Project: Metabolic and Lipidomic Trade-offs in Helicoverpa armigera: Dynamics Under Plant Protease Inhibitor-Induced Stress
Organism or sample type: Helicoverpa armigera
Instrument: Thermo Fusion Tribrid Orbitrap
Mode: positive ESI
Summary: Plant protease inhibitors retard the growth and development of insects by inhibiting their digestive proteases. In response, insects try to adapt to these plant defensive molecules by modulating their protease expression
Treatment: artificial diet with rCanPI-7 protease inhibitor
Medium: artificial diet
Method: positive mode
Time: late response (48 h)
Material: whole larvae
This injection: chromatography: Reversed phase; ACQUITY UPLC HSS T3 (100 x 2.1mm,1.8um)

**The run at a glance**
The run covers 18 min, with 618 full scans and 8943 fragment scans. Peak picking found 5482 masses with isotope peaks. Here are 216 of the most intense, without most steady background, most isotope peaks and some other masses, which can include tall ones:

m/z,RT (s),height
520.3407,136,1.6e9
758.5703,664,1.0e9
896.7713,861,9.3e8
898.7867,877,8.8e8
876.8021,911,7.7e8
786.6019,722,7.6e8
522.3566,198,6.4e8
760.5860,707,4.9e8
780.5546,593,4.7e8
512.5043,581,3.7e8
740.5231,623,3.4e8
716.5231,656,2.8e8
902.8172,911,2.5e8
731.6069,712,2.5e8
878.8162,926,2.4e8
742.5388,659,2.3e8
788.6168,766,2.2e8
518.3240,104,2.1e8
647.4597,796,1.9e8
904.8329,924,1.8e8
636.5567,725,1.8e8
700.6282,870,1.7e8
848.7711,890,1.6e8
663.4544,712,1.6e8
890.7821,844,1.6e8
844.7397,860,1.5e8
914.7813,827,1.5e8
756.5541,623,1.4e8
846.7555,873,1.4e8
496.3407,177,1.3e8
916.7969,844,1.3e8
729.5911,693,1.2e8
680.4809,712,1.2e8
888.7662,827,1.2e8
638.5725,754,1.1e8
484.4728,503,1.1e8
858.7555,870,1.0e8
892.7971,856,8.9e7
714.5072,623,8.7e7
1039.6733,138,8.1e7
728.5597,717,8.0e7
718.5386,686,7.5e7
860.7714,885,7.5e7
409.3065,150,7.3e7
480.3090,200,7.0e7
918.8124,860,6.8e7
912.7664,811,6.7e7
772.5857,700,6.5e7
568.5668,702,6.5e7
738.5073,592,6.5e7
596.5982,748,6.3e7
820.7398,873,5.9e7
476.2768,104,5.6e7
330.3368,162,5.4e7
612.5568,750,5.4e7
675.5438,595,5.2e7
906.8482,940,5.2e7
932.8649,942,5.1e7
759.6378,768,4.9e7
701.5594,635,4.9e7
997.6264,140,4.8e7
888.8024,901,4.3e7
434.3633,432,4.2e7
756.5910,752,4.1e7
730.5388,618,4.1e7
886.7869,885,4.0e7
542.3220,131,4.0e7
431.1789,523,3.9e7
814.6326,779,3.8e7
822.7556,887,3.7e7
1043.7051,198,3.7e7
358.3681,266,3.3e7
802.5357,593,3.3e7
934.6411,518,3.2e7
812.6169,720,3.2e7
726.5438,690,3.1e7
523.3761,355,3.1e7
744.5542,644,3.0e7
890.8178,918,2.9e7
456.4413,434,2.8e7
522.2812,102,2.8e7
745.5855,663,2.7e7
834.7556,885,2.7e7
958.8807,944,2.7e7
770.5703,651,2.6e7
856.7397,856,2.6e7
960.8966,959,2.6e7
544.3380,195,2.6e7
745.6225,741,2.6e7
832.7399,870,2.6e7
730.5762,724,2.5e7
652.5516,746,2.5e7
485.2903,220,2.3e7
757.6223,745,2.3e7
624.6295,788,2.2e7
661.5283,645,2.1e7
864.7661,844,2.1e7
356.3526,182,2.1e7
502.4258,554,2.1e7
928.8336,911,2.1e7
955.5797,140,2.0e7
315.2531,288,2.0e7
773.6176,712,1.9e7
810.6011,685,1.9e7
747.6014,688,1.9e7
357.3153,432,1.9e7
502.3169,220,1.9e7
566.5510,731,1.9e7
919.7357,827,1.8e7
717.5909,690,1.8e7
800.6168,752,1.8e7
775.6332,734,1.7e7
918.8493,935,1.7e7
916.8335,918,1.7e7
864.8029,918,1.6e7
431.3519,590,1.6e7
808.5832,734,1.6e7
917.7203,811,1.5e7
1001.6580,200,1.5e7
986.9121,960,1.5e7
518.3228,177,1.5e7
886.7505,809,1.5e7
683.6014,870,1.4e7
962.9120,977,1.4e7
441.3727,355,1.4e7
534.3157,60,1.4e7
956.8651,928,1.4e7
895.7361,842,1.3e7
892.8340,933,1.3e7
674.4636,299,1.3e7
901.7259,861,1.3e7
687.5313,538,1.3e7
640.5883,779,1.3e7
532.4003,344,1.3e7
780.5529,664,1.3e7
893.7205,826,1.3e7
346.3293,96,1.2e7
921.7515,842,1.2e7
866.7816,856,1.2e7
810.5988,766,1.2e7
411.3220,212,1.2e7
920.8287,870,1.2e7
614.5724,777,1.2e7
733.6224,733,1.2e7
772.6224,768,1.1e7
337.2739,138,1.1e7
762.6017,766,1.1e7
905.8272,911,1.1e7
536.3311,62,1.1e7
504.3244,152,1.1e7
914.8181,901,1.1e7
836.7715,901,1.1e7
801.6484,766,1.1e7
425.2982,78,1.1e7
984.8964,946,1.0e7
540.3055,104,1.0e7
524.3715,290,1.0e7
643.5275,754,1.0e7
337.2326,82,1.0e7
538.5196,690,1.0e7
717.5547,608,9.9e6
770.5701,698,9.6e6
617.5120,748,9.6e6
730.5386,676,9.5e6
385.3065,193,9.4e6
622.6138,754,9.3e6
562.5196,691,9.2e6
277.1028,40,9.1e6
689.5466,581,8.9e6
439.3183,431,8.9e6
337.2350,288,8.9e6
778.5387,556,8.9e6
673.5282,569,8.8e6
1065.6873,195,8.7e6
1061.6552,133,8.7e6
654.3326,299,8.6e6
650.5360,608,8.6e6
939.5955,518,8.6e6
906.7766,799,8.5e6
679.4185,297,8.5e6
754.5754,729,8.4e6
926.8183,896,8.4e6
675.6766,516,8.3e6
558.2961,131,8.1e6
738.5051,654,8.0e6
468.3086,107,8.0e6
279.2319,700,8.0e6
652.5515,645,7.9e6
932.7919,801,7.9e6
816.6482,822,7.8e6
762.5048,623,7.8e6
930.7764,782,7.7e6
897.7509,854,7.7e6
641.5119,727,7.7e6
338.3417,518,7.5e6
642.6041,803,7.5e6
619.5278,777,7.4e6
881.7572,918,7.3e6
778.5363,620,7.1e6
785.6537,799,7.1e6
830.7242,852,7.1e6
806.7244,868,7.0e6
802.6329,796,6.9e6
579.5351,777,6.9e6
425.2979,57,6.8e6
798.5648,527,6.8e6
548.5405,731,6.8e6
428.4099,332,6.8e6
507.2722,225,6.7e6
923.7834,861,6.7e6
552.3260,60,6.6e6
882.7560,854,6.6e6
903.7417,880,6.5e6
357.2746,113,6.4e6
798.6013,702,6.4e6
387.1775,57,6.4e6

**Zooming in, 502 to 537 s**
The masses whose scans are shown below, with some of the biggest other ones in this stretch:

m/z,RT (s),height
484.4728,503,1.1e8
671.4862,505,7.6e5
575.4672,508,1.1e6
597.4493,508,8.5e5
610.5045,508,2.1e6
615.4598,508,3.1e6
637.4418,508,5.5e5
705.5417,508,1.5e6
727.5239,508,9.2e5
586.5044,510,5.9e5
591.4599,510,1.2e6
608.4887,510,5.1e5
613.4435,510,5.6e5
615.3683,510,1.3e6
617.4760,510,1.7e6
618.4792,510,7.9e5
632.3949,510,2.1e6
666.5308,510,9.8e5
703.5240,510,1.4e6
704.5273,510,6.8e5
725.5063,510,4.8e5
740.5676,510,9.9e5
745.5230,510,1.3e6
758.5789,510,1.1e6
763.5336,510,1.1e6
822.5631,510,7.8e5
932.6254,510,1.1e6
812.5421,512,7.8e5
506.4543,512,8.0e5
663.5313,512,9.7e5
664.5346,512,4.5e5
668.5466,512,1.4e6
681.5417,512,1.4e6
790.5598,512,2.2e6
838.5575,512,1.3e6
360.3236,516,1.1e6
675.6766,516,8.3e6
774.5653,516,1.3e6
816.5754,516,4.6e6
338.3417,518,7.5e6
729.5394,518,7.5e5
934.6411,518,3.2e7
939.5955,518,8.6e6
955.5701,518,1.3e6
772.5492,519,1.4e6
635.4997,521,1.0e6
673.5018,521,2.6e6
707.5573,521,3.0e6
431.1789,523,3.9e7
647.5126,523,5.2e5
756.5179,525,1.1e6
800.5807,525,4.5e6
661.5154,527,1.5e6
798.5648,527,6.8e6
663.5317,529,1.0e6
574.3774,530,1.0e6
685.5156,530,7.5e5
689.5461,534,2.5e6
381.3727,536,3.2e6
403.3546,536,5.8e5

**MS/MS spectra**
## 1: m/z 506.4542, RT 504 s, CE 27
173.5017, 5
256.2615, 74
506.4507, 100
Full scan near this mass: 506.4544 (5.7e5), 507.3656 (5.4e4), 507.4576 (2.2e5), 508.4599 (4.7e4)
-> Composition C30H61NNaO3+; not identified further. Another ion of the same compound would help confirm this. (p = 0.90).
Peaks: 506.4507 C30H61NNaO3+ (precursor) | 256.2615 C16H34NO+

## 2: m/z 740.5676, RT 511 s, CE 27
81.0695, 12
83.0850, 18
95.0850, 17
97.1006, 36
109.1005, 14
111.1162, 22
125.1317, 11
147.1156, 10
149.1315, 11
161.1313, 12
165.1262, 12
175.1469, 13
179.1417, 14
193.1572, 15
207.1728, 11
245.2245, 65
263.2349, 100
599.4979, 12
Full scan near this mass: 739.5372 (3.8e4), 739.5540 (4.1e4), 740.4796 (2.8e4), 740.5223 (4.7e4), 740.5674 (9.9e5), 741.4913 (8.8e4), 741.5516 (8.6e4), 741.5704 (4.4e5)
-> The ion is best explained as C42H78NO9+.
Peaks: 599.4979 C39H67O4+ | 263.2349 C18H31O+ | 245.2245 C18H29+ | 207.1728 C14H23O+ | 193.1572 C13H21O+ | 179.1417 C12H19O+ | 175.1469 C13H19+ | 165.1262 C11H17O+ | 161.1313 C12H17+ | 149.1315 C11H17+ | 147.1156 C11H15+ | 125.1317 C9H17+ | 111.1162 C8H15+ | 109.1005 C8H13+ | 97.1006 C7H13+ | 95.0850 C7H11+ | 83.0850 C6H11+ | 81.0695 C6H9+

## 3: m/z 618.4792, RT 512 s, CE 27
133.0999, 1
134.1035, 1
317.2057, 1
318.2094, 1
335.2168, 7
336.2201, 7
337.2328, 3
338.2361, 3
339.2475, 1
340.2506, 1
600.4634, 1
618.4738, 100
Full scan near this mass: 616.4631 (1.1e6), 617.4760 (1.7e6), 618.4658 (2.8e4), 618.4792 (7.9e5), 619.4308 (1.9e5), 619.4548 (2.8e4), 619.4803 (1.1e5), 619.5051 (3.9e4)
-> Neutral losses: H2O to 600.4634. Fragments with one fitting formula: 133.0999 C10H13+.

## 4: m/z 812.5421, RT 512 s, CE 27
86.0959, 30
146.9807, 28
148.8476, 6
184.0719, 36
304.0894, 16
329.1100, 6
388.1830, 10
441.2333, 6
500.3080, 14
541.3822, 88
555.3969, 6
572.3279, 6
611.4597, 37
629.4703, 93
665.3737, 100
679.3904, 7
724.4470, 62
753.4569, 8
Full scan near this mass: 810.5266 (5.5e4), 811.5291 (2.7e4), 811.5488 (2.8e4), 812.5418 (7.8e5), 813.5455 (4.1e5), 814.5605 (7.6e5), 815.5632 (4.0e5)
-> Tentative composition C42H80NNaO10P+. Another ion of the same compound would help confirm this. (p = 0.79).
Peaks: 724.4470 C37H68NNaO9P+ | 572.3279 C27H52NNaO8P+ | 500.3080 C24H48NNaO6P+ | 388.1830 C16H32NNaO6P+ | 329.1100 C13H23NaO6P+ | 304.0894 C10H20NNaO6P+ | 146.9807 C2H5NaO4P+ | 86.0959 C5H12N+

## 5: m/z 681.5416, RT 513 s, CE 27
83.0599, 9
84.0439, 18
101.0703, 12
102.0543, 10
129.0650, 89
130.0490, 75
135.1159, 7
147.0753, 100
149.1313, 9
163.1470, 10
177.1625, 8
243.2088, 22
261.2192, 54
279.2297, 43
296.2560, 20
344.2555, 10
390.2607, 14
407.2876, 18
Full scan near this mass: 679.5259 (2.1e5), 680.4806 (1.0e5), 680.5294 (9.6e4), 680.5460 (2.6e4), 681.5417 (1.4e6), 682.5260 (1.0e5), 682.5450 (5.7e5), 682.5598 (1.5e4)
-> Tentative composition C39H73N2O7+. (p = 0.65).
Peaks: 407.2876 C23H39N2O4+ | 344.2555 C22H34NO2+ | 296.2560 C18H34NO2+ | 279.2297 C18H31O2+ | 261.2192 C18H29O+ | 243.2088 C18H27+ | 177.1625 C13H21+ | 163.1470 C12H19+ | 149.1313 C11H17+ | 147.0753 C5H11N2O3+ | 135.1159 C10H15+ | 130.0490 C5H8NO3+ | 129.0650 C5H9N2O2+ | 102.0543 C4H8NO2+ | 101.0703 C4H9N2O+ | 84.0439 C4H6NO+ | 83.0599 C4H7N2+

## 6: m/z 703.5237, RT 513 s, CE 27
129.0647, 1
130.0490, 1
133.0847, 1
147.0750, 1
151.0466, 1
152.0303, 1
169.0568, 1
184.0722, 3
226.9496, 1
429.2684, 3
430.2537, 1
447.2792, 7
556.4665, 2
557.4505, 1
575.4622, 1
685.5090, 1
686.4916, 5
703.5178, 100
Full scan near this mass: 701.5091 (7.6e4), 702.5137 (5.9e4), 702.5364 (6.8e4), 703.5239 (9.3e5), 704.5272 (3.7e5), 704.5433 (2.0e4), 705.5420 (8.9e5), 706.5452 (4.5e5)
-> Comes out with scan 5, and together they fit one molecule, C39H72N2O7, as [M+H]+ there and [M+Na]+ here. Without that clue: Neutral losses: NH3 to 686.4916. Fragments with one fitting formula: 147.0750 C5H11N2O3+, 130.0490 C5H8NO3+, 129.0647 C5H9N2O2+.

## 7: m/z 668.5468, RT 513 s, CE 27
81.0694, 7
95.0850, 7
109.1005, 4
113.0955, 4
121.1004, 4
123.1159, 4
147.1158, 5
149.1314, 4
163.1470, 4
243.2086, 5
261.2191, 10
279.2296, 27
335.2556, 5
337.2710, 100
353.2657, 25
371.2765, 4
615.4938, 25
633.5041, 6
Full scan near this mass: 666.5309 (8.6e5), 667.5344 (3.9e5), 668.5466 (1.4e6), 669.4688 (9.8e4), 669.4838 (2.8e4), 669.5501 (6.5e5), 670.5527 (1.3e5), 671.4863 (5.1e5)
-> Tentative composition C39H74NO7+.
Peaks: 633.5041 C39H69O6+ | 615.4938 C39H67O5+ | 371.2765 C21H39O5+ | 353.2657 C21H37O4+ | 337.2710 C21H37O3+ | 335.2556 C21H35O3+ | 279.2296 C18H31O2+ | 261.2191 C18H29O+ | 243.2086 C18H27+ | 163.1470 C12H19+ | 149.1314 C11H17+ | 147.1158 C11H15+ | 123.1159 C9H15+ | 113.0955 C7H13O+ | 109.1005 C8H13+ | 95.0850 C7H11+ | 81.0694 C6H9+

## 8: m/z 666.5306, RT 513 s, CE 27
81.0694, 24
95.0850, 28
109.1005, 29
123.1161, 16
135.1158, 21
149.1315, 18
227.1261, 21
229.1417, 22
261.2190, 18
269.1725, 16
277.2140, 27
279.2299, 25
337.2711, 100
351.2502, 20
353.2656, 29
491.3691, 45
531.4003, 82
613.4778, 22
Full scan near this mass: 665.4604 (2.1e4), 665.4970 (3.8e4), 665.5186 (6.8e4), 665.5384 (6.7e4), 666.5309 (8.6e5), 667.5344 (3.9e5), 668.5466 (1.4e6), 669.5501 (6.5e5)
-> Tentative composition C39H72NO7+. (p = 0.65).
Peaks: 613.4778 C39H65O5+ | 491.3691 C30H51O5+ | 353.2656 C21H37O4+ | 351.2502 C21H35O4+ | 337.2711 C21H37O3+ | 279.2299 C18H31O2+ | 277.2140 C18H29O2+ | 269.1725 C15H25O4+ | 261.2190 C18H29O+ | 229.1417 C12H21O4+ | 227.1261 C12H19O4+ | 149.1315 C11H17+ | 135.1158 C10H15+ | 123.1161 C9H15+ | 109.1005 C8H13+ | 95.0850 C7H11+ | 81.0694 C6H9+

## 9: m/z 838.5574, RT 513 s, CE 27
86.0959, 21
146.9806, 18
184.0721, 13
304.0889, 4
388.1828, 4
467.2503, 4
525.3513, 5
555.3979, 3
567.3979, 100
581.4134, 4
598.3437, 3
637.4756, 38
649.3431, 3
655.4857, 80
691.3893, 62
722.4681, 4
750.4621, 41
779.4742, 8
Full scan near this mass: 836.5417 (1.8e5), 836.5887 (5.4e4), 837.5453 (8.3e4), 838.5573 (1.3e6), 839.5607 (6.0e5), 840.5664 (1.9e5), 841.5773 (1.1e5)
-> Likely the lipid PC 36:3;O2 (C44H82NO10P, [M+Na]+). Another ion of the same compound would help confirm this. (p = 0.82).
Peaks: 750.4621 C39H70NNaO9P+ | 146.9806 C2H5NaO4P+ | 86.0959 C5H12N+

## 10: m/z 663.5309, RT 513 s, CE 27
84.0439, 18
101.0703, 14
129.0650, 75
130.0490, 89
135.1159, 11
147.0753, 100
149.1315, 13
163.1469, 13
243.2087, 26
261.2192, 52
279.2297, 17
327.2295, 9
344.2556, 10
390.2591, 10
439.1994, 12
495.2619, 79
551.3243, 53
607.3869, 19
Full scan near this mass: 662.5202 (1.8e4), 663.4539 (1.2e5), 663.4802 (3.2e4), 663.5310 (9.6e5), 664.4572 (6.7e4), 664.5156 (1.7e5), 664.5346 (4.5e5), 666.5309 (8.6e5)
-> Elutes with scan 5, and the two masses fit one molecule, C39H72N2O7, as [M+H]+ there and [M+H-H2O]+ here. That would make the ion C39H71N2O6+.
Structure candidates for C39H70N2O6 [M+H]+, most likely first: CCCCCC=CCC=CC(CCCCCCC(=O)NC(CCC(N)=O)C(=O)O)OC(=O)CCCCCCCCCCCCCCC (in silico), p=19% | not listed, p=81%
Peaks: 344.2556 C22H34NO2+ | 327.2295 C22H31O2+ | 279.2297 C18H31O2+ | 261.2192 C18H29O+ | 243.2087 C18H27+ | 163.1469 C12H19+ | 149.1315 C11H17+ | 147.0753 C5H11N2O3+ | 135.1159 C10H15+ | 130.0490 C5H8NO3+ | 129.0650 C5H9N2O2+ | 101.0703 C4H9N2O+ | 84.0439 C4H6NO+

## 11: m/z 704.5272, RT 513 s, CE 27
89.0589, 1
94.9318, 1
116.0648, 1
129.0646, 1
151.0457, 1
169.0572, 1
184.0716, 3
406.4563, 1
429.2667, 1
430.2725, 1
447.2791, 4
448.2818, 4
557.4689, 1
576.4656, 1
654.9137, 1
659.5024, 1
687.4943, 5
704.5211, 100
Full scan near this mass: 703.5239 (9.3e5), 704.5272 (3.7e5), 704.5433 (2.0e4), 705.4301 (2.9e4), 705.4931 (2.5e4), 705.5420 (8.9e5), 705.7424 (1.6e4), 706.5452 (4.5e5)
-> Neutral losses: NH3 to 687.4943, CH3NO to 659.5024. Fragments with one fitting formula: 129.0646 C5H9N2O2+, 89.0589 C4H9O2+.

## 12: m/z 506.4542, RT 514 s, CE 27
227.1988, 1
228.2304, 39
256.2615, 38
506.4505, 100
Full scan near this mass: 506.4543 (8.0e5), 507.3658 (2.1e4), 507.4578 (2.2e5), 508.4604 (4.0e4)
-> Tentative composition C30H61NNaO3+. Another ion of the same compound would help confirm this. (p = 0.87).
Peaks: 506.4505 C30H61NNaO3+ (precursor) | 256.2615 C16H34NO+ | 228.2304 C14H30NO+

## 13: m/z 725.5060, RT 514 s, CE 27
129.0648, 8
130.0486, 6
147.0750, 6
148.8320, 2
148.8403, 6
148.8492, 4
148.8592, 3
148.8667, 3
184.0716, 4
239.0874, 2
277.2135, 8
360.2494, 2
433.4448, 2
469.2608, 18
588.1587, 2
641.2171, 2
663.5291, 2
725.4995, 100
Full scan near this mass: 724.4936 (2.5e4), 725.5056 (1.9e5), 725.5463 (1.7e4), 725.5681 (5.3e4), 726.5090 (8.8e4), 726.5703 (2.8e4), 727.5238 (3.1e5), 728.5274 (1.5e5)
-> Elutes with scan 5, and together they fit one molecule, C39H72N2O7, as [M+H]+ there and [M+2Na-H]+ here. From this scan alone: Fragments with one fitting formula: 147.0750 C5H11N2O3+, 130.0486 C5H8NO3+, 129.0648 C5H9N2O2+.

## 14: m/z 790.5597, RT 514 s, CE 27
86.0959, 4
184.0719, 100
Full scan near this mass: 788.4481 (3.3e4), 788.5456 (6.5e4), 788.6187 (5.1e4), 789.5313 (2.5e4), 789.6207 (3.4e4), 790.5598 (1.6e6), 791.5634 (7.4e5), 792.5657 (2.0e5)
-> Likely formula C42H80NO10P ([M+H]+, ion C42H81NO10P+). (p = 0.94).
Peaks: 184.0719 C5H15NO4P+

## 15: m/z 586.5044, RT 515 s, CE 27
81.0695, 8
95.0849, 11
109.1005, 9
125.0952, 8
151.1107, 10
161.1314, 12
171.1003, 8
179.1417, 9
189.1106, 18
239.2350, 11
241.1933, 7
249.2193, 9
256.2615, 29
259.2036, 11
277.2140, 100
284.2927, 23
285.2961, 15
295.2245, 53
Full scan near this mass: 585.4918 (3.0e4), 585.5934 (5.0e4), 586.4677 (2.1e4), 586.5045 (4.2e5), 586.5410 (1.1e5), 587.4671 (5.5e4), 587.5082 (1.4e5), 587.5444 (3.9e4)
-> Composition C34H68NO6+; not identified further. (p = 0.98).
Peaks: 295.2245 C18H31O3+ | 284.2927 C18H38NO+ | 277.2140 C18H29O2+ | 259.2036 C18H27O+ | 256.2615 C16H34NO+ | 249.2193 C17H29O+ | 241.1933 C18H25+ | 239.2350 C16H31O+ | 189.1106 C9H17O4+ | 179.1417 C12H19O+ | 171.1003 C9H15O3+ | 161.1314 C12H17+ | 151.1107 C10H15O+ | 125.0952 C8H13O+ | 109.1005 C8H13+ | 95.0849 C7H11+ | 81.0695 C6H9+

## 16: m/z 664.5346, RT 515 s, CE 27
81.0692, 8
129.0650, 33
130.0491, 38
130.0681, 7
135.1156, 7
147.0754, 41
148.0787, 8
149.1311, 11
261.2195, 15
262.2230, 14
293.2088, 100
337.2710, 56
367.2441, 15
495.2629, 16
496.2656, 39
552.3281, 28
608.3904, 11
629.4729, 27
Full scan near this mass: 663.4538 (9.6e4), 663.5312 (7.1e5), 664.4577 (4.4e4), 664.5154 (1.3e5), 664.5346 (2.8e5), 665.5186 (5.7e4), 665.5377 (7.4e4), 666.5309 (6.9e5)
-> Likely formula C39H70N2O6 ([M+H]+, ion C39H71N2O6+). What was isolated is the M+1 isotope of that ion. (p = 0.86)

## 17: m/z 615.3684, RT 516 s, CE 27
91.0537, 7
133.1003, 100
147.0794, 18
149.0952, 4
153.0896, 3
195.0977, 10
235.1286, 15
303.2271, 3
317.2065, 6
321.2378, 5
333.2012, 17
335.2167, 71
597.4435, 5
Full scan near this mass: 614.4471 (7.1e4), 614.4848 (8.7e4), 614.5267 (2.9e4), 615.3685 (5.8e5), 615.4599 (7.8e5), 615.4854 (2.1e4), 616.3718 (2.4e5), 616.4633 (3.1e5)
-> Fragments with one fitting formula: 133.1003 C10H13+, 91.0537 C7H7+. The spectrum may be mixed.

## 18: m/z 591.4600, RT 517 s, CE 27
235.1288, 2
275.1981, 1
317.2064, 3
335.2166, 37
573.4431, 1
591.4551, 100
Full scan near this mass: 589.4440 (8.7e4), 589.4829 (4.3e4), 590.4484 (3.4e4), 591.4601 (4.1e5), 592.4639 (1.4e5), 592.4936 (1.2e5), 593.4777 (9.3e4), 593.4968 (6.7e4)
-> Appears at about the same time as scan 15, and the two masses fit one molecule, C34H64O6, as [M+NH4]+ there and [M+Na]+ here. The ion is then C34H64NaO6+.
Peaks: 591.4551 C34H64NaO6+ (precursor) | 335.2166 C18H32NaO4+ | 317.2064 C18H30NaO3+ | 235.1288 C12H20NaO3+

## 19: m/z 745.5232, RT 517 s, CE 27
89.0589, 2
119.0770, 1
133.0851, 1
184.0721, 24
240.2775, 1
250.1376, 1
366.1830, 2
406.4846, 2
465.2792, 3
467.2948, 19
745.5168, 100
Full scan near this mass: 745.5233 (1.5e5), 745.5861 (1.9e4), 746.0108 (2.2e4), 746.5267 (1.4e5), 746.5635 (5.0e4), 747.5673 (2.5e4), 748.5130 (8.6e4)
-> Fragments with one fitting formula: 133.0851 C6H13O3+, 89.0589 C4H9O2+.

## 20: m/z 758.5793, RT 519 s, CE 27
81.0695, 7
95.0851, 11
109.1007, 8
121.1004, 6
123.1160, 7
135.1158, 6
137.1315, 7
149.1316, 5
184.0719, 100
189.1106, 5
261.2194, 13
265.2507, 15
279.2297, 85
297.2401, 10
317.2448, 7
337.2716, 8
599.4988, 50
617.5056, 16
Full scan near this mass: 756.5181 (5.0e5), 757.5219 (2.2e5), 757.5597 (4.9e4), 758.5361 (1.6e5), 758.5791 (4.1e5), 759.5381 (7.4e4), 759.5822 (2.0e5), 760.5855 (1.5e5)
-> Fragments with one fitting formula: 149.1316 C11H17+, 137.1315 C10H17+, 135.1158 C10H15+, 123.1160 C9H15+, 121.1004 C9H13+, 109.1007 C8H13+, 95.0851 C7H11+, 81.0695 C6H9+.

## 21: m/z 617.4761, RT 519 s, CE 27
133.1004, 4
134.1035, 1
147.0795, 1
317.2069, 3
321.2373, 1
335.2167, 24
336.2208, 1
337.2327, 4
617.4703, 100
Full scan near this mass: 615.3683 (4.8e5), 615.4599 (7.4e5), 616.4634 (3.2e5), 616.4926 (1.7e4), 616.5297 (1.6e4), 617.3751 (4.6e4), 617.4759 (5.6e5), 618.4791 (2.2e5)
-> Likely formula C36H66O6 ([M+Na]+, ion C36H66NaO6+). Another ion of the same compound would help confirm this. (p = 0.83).
Peaks: 617.4703 C36H66NaO6+ (precursor) | 337.2327 C18H34NaO4+ | 335.2167 C18H32NaO4+ | 321.2373 C18H34NaO3+ | 317.2069 C18H30NaO3+ | 133.1004 C10H13+

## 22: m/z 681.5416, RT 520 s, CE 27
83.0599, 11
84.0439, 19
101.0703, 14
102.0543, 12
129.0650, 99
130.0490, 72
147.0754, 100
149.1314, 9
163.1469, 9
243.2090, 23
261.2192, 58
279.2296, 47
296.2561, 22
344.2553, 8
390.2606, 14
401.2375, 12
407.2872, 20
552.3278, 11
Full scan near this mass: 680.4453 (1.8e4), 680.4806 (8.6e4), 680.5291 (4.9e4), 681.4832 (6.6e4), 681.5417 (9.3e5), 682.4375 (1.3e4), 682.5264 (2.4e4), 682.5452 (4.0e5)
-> Tentative composition C39H73N2O7+. (p = 0.65).
Peaks: 407.2872 C23H39N2O4+ | 401.2375 C20H35NO7+• | 344.2553 C22H34NO2+ | 296.2561 C18H34NO2+ | 279.2296 C18H31O2+ | 261.2192 C18H29O+ | 243.2090 C18H27+ | 163.1469 C12H19+ | 149.1314 C11H17+ | 147.0754 C5H11N2O3+ | 130.0490 C5H8NO3+ | 129.0650 C5H9N2O2+ | 102.0543 C4H8NO2+ | 101.0703 C4H9N2O+ | 84.0439 C4H6NO+ | 83.0599 C4H7N2+

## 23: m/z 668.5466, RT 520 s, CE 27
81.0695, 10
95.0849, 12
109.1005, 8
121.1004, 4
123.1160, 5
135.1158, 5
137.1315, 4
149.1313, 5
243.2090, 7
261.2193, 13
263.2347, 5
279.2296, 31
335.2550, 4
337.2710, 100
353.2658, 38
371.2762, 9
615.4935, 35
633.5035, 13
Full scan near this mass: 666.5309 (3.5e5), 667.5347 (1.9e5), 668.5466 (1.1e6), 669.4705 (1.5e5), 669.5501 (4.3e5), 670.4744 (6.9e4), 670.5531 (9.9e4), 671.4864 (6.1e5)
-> Tentative composition C39H74NO7+.
Peaks: 633.5035 C39H69O6+ | 615.4935 C39H67O5+ | 371.2762 C21H39O5+ | 353.2658 C21H37O4+ | 337.2710 C21H37O3+ | 335.2550 C21H35O3+ | 279.2296 C18H31O2+ | 263.2347 C18H31O+ | 261.2193 C18H29O+ | 243.2090 C18H27+ | 149.1313 C11H17+ | 137.1315 C10H17+ | 135.1158 C10H15+ | 123.1160 C9H15+ | 121.1004 C9H13+ | 109.1005 C8H13+ | 95.0849 C7H11+ | 81.0695 C6H9+

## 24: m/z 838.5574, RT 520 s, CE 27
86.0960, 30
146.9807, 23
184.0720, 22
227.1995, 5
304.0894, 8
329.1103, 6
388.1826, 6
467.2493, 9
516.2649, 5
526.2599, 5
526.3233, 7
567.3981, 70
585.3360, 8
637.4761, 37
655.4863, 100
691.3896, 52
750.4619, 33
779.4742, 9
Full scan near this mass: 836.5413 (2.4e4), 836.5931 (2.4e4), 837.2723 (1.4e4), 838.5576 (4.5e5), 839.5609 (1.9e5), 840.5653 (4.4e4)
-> Likely the lipid PC 36:3;O2 (C44H82NO10P, [M+Na]+). Another ion of the same compound would help confirm this. (p = 0.82).
Peaks: 750.4619 C39H70NNaO9P+ | 526.3233 C26H50NNaO6P+ | 516.2649 C23H44NNaO8P+ | 467.2493 C23H41NaO6P+ | 388.1826 C16H32NNaO6P+ | 329.1103 C13H23NaO6P+ | 304.0894 C10H20NNaO6P+ | 227.1995 C14H27O2+ | 146.9807 C2H5NaO4P+ | 86.0960 C5H12N+

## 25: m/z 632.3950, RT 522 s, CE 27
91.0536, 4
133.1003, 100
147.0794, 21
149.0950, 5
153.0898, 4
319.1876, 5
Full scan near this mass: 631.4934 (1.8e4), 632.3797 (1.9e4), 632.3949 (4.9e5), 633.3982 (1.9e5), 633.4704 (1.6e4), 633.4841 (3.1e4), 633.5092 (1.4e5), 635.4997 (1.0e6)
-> Formula candidates: C39H54NO6+, score 0.81. Under C39H54NO6+: assigned product ions: 319.1876 C19H27O4+, 149.0950 C10H13O+, 147.0794 C10H11O+, 133.1003 C10H13+, 91.0536 C7H7+.

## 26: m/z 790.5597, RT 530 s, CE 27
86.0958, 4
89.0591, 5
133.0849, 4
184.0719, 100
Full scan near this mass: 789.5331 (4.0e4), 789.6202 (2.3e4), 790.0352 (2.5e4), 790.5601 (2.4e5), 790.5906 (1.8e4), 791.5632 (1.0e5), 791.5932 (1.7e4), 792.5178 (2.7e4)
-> Likely formula C42H80NO10P ([M+H]+, ion C42H81NO10P+). (p = 0.92).
Peaks: 184.0719 C5H15NO4P+

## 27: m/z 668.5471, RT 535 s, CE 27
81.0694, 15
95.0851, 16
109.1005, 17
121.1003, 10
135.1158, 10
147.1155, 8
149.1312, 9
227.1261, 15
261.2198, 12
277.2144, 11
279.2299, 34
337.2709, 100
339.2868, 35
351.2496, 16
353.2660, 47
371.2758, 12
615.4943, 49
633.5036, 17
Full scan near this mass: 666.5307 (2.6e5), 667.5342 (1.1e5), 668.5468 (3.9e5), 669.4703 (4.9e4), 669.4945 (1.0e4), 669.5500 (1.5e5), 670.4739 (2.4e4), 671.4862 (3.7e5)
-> Composition C39H74NO7+; not identified further. (p = 0.98).
Peaks: 633.5036 C39H69O6+ | 615.4943 C39H67O5+ | 371.2758 C21H39O5+ | 353.2660 C21H37O4+ | 351.2496 C21H35O4+ | 339.2868 C21H39O3+ | 337.2709 C21H37O3+ | 279.2299 C18H31O2+ | 277.2144 C18H29O2+ | 261.2198 C18H29O+ | 227.1261 C12H19O4+ | 149.1312 C11H17+ | 147.1155 C11H15+ | 135.1158 C10H15+ | 121.1003 C9H13+ | 109.1005 C8H13+ | 95.0851 C7H11+ | 81.0694 C6H9+

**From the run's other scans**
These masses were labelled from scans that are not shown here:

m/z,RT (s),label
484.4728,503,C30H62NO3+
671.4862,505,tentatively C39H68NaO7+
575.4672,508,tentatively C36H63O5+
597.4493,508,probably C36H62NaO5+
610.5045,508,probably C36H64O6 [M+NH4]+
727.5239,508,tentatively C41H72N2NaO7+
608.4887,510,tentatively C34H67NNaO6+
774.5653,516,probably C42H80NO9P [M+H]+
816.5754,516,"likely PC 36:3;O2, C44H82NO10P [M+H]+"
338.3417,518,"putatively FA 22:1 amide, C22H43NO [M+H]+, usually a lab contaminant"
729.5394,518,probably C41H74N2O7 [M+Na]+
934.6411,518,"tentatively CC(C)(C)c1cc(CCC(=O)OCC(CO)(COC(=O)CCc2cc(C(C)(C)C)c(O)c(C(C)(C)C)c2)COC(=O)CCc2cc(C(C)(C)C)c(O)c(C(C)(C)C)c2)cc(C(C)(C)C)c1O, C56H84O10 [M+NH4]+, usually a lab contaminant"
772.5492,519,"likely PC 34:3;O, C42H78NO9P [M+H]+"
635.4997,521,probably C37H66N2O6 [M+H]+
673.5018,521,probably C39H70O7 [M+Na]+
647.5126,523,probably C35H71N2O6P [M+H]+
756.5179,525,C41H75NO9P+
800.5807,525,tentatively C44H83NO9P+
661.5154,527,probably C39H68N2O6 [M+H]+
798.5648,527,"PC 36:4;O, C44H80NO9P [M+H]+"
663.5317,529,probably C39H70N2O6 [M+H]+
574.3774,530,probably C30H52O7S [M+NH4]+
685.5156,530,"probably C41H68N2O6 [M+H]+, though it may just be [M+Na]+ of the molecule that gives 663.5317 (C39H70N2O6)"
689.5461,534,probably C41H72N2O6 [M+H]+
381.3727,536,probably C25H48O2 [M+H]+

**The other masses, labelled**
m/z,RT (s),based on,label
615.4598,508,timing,probably [M+Na]+ of the molecule that gives 610.5045 (C36H64O6)
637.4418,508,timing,probably [M+2Na-H]+ of the molecule that gives 610.5045 (C36H64O6)
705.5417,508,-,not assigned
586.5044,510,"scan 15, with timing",probably [M+NH4]+ of the molecule that gives 591.4599 (C34H64O6)
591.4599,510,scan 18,"probably C34H64NaO6+, which with 586.5044 and 613.4435 fits [M+Na]+ of C34H64O6"
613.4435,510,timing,probably [M+2Na-H]+ of the molecule that gives 591.4599 (C34H64O6)
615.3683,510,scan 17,not assigned
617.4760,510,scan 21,probably C36H66O6 [M+Na]+
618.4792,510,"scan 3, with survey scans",probably an isotope peak of 617.4760
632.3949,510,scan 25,not assigned
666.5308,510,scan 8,tentatively C39H72NO7+
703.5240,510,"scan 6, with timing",probably [M+Na]+ of the molecule that gives 681.5417 (tentatively C39H72N2O7)
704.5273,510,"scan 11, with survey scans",probably an isotope peak of 703.5240
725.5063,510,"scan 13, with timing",probably [M+2Na-H]+ of the molecule that gives 681.5417 (tentatively C39H72N2O7)
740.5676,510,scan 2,C42H78NO9+
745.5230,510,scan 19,not assigned
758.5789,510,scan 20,not assigned
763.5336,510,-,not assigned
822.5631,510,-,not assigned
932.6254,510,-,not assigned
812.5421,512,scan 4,tentatively C42H80NNaO10P+
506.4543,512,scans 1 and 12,probably C30H61NNaO3+
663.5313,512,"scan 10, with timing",probably [M+H-H2O]+ of the molecule that gives 681.5417 (tentatively C39H72N2O7)
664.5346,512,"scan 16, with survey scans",probably an isotope peak of 663.5313
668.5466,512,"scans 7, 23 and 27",tentatively C39H74NO7+
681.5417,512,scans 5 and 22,"tentatively C39H73N2O7+, which with 703.5240, 663.5313 and 725.5063 fits [M+H]+ of C39H72N2O7"
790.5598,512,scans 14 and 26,probably C42H80NO10P [M+H]+
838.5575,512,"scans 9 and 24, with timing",probably [M+Na]+ of the molecule that gives 816.5754 (likely PC 36:3;O2)
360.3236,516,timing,"probably [M+Na]+ of the molecule that gives 338.3417 (putatively FA 22:1 amide), usually a lab contaminant"
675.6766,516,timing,"probably [2M+H]+ of the molecule that gives 338.3417 (putatively FA 22:1 amide), usually a lab contaminant"
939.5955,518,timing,"probably [M+Na]+ of the molecule that gives 934.6411 (C56H84O10), usually a lab contaminant"
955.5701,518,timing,"probably [M+K]+ of the molecule that gives 934.6411 (C56H84O10), usually a lab contaminant"
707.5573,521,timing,probably [M+H]+ of the molecule that gives 729.5394 (C41H74N2O7)
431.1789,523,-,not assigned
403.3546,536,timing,probably [M+Na]+ of the molecule that gives 381.3727 (C25H48O2)

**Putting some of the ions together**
- At 508 s, 3 masses probably come from one molecule, C36H64O6: 610.5045 [M+NH4]+, 615.4598 [M+Na]+ and 637.4418 [M+2Na-H]+.
- At 510 s, 3 masses probably come from one molecule, C34H64O6: 591.4599 [M+Na]+, 586.5044 [M+NH4]+ and 613.4435 [M+2Na-H]+.
- At 512 s, 4 masses probably come from one molecule, C39H72N2O7: 681.5417 [M+H]+, 703.5240 [M+Na]+, 663.5313 [M+H-H2O]+ and 725.5063 [M+2Na-H]+.
- At 516 s, 2 masses probably come from one molecule, likely PC 36:3;O2 (C44H82NO10P): 816.5754 [M+H]+ and 838.5575 [M+Na]+.
- At 518 s, 3 masses probably come from one molecule, putatively FA 22:1 amide (C22H43NO), usually a lab contaminant: 338.3417 [M+H]+, 360.3236 [M+Na]+ and 675.6766 [2M+H]+.
- At 518 s, 3 masses probably come from one molecule, tentatively CC(C)(C)c1cc(CCC(=O)OCC(CO)(COC(=O)CCc2cc(C(C)(C)C)c(O)c(C(C)(C)C)c2)COC(=O)CCc2cc(C(C)(C)C)c(O)c(C(C)(C)C)c2)cc(C(C)(C)C)c1O (C56H84O10), usually a lab contaminant: 934.6411 [M+NH4]+, 939.5955 [M+Na]+ and 955.5701 [M+K]+.
- At 518 s, 2 masses probably come from one molecule, C41H74N2O7: 729.5394 [M+Na]+ and 707.5573 [M+H]+.
- At 536 s, 2 masses probably come from one molecule, C25H48O2: 381.3727 [M+H]+ and 403.3546 [M+Na]+.